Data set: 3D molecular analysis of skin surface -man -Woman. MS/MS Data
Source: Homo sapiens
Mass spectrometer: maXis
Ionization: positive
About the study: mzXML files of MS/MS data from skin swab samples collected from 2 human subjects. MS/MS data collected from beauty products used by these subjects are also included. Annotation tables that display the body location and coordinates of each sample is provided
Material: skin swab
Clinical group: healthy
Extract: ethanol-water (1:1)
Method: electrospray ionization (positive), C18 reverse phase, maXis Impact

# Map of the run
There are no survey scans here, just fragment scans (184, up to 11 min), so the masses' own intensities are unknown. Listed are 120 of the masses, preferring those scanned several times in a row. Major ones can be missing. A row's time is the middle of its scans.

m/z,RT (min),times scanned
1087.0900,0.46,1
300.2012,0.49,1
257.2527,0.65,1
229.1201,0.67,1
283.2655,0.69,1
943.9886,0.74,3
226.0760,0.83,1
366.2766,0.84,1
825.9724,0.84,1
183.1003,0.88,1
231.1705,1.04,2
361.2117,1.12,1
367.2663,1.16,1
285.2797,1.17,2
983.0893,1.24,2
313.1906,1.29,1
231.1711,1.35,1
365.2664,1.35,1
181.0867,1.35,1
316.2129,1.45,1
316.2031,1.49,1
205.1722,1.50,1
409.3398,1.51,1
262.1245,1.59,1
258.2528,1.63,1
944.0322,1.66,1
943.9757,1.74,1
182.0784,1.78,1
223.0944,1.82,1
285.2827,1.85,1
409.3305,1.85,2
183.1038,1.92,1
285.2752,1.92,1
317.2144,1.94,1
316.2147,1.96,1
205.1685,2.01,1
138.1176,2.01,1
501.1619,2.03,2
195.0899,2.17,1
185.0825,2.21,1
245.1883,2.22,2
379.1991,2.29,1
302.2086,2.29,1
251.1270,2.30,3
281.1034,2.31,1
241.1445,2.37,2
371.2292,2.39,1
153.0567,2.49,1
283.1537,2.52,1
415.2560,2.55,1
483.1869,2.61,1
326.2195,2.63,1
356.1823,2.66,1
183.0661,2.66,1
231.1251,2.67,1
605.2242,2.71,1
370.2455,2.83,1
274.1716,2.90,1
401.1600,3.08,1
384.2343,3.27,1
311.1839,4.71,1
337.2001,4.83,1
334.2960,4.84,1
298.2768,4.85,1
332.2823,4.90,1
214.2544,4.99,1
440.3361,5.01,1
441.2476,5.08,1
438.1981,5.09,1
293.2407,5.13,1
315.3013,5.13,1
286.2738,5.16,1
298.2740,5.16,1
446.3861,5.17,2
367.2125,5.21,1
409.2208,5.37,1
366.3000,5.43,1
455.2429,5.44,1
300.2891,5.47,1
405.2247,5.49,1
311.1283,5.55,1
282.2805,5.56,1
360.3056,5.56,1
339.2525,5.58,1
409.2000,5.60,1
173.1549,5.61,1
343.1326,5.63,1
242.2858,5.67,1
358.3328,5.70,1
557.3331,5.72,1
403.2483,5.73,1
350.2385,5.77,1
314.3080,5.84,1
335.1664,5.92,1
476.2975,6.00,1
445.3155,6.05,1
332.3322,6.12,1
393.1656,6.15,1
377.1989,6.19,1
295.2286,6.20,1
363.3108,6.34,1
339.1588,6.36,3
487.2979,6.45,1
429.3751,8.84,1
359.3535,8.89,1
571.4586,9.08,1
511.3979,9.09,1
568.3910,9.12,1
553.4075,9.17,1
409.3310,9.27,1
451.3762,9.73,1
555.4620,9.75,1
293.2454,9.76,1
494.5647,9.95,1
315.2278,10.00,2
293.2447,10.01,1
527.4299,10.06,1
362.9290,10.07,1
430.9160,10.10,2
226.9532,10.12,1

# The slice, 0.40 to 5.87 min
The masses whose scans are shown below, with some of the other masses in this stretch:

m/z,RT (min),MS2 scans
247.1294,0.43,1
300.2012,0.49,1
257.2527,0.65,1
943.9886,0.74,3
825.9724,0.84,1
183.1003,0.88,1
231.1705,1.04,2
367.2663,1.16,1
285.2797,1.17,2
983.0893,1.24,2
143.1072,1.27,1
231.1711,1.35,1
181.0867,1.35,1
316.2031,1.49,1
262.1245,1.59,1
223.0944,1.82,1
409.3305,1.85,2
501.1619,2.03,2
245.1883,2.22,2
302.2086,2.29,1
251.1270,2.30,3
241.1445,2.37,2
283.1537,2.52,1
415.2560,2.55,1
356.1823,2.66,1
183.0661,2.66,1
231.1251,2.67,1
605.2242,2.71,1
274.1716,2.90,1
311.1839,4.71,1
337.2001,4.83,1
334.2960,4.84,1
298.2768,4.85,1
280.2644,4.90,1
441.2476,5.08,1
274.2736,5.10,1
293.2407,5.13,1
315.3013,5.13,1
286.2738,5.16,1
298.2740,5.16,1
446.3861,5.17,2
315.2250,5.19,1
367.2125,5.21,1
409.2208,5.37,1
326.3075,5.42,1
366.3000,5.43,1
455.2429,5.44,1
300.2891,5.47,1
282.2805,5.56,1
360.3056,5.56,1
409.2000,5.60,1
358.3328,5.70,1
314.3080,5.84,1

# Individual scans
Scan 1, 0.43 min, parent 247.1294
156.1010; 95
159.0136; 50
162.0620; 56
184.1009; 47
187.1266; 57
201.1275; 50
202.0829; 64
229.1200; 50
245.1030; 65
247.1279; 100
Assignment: Tentative composition C10H19N2O5+. Some main peaks are unassigned, so the spectrum may be mixed.

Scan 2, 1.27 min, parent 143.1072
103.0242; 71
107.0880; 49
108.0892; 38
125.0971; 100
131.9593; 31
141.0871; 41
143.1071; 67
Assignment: Tentatively gamma-Octanolactone, CCCCC1CCC(=O)O1 (C8H14O2, [M+H]+).

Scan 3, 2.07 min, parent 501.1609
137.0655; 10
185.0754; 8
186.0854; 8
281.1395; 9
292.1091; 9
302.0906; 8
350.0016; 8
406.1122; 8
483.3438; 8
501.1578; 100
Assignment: Tentative composition C20H30NaO13+. Another ion of the same compound would help confirm this.

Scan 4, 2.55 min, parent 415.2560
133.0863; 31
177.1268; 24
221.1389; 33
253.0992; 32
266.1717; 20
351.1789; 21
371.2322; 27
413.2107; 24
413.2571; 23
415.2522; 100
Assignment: [M+H]+ of C18H38O10, probably Nonaethylene glycol, OCCOCCOCCOCCOCCOCCOCCOCCOCCO.

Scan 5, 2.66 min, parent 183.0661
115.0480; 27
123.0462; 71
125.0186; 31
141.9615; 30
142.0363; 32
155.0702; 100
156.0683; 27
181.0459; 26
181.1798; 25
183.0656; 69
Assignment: Tentative composition C9H11O4+. Some main peaks are unassigned, so the spectrum may be mixed.

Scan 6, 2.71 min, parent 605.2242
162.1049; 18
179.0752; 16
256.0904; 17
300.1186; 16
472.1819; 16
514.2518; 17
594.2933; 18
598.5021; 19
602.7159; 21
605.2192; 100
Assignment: Tentative composition C28H38NaO13+. A better scan would help confirm this. Some main peaks are unassigned, so the spectrum may be mixed.

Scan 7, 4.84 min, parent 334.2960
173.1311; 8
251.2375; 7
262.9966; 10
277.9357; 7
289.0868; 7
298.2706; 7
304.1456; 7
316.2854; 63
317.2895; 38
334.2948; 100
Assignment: Tentative composition C18H40NO4+.
Peak formulas, by exact mass:
173.1311 = C13H17+
251.2375 = C17H31O+
316.2854 = C18H38NO3+ (loss of H2O)
334.2948 = C18H40NO4+ (precursor)

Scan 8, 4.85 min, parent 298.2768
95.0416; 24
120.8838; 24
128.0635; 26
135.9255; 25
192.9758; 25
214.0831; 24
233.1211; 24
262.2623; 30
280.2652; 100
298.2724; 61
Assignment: Ion formula C18H36NO2+; adduct and structure open. A better scan would help confirm this. Some main peaks are unassigned, so the spectrum may be mixed.

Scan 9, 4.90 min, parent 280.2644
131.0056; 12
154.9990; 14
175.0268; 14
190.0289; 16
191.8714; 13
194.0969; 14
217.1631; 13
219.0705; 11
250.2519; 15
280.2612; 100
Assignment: Tentative composition C18H34NO+. Another ion of the same compound would help confirm this. Some main peaks are unassigned, so the spectrum may be mixed.

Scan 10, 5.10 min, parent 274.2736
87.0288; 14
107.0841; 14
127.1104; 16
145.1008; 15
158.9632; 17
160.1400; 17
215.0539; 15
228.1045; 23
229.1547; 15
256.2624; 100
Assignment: Tentative composition C16H36NO2+.

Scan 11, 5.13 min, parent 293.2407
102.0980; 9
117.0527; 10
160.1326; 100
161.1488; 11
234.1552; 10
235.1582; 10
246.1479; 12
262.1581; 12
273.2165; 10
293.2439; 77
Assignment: C14H32N2O4, seen as [M+H]+; assigned to Edetol, CC(O)CN(CCN(CC(C)O)CC(C)O)CC(C)O.
Ranked candidates for C14H32N2O4 [M+H]+:
Edetol, CC(O)CN(CCN(CC(C)O)CC(C)O)CC(C)O (95%)
something else (5%)
Peak formulas, by exact mass:
160.1326 = C8H18NO2+ (*CCN(CC(C)O)CC(C)O)
293.2439 = C14H33N2O4+ (precursor)

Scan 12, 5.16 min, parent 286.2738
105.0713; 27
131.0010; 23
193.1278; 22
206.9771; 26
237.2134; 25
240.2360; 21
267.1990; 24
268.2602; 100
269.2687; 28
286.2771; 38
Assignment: Tentative composition C17H36NO2+. A better scan would help confirm this.

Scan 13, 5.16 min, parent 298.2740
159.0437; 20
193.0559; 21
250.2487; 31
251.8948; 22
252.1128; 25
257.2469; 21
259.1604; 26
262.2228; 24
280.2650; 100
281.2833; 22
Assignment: Tentative composition C18H36NO2+. Some main peaks are unassigned, so the spectrum may be mixed.

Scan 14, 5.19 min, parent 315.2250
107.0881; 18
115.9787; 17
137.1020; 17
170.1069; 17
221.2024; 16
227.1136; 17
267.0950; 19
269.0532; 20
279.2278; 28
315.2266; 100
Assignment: Comes out with scan 11, and the two masses fit one molecule, C14H32N2O4, as [M+H]+ there and [M+Na]+ here. That would make the ion C14H32N2NaO4+.

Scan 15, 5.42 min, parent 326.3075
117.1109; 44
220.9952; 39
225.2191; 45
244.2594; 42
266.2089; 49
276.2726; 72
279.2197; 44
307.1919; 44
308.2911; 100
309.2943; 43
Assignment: Tentative composition C20H40NO2+. A better scan would help confirm this. Some main peaks are unassigned, so the spectrum may be mixed.

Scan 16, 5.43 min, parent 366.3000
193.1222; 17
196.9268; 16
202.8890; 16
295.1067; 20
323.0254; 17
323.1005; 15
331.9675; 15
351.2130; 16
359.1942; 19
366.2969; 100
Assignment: Ion formula C20H41NNaO3+; adduct and structure open. Another ion of the same compound would help confirm this. Some main peaks are unassigned, so the spectrum may be mixed.

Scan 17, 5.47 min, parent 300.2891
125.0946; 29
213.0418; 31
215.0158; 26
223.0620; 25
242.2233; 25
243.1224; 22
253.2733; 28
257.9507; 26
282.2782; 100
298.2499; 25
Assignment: Ion formula C18H38NO2+; adduct and structure open. Some main peaks are unassigned, so the spectrum may be mixed.

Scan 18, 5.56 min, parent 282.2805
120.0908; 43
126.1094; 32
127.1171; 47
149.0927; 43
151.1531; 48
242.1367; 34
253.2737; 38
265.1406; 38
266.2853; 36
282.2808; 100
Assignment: Tentative composition C18H36NO+. A better scan would help confirm this. Some main peaks are unassigned, so the spectrum may be mixed.

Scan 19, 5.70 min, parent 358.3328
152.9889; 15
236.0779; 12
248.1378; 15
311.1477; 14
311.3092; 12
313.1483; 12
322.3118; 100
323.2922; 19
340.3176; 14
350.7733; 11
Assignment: Tentative composition C21H44NO3+.

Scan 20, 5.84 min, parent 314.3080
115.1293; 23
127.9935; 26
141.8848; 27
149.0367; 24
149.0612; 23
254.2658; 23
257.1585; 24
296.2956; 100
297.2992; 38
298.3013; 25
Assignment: Tentative composition C19H40NO2+. A better scan would help confirm this. Some main peaks are unassigned, so the spectrum may be mixed.

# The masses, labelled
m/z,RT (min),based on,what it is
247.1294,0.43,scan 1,tentatively C10H19N2O5+ (the spectrum may be mixed)
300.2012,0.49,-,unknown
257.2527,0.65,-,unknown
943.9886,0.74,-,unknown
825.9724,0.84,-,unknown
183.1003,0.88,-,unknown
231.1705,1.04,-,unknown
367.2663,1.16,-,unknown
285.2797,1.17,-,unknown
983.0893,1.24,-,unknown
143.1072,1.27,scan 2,"tentatively gamma-Octanolactone, C8H14O2 [M+H]+"
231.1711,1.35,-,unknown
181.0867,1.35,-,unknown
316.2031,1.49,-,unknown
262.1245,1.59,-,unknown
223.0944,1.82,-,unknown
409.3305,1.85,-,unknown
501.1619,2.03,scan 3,tentatively C20H30NaO13+
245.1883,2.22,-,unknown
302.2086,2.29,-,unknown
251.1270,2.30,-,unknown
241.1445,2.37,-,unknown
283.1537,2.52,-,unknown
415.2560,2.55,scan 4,"likely Nonaethylene glycol, C18H38O10 [M+H]+, usually a lab contaminant"
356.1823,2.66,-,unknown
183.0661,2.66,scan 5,tentatively C9H11O4+ (the spectrum may be mixed)
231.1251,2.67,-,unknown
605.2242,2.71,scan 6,tentatively C28H38NaO13+ (the spectrum may be mixed)
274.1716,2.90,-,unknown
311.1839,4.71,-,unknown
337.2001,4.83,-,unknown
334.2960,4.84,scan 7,tentatively C18H40NO4+
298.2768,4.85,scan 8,probably C18H36NO2+ (the spectrum may be mixed)
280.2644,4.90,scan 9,tentatively C18H34NO+ (the spectrum may be mixed)
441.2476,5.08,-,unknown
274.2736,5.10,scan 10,tentatively C16H36NO2+
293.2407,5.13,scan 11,"Edetol, C14H32N2O4 [M+H]+, usually a lab contaminant"
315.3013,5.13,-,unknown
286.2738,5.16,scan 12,tentatively C17H36NO2+
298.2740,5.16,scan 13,tentatively C18H36NO2+ (the spectrum may be mixed)
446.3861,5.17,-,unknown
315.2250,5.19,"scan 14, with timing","probably [M+Na]+ of the molecule that gives 293.2407 (Edetol), usually a lab contaminant"
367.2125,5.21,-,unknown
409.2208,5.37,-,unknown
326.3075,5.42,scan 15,tentatively C20H40NO2+ (the spectrum may be mixed)
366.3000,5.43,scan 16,probably C20H41NNaO3+ (the spectrum may be mixed)
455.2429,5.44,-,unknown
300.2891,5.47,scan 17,probably C18H38NO2+ (the spectrum may be mixed)
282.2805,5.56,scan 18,tentatively C18H36NO+ (the spectrum may be mixed)
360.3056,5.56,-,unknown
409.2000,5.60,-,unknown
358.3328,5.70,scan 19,tentatively C21H44NO3+
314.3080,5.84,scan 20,tentatively C19H40NO2+ (the spectrum may be mixed)

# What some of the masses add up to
- At 5.13 min, 2 masses probably come from one molecule, Edetol (C14H32N2O4), usually a lab contaminant: 293.2407 [M+H]+ and 315.2250 [M+Na]+.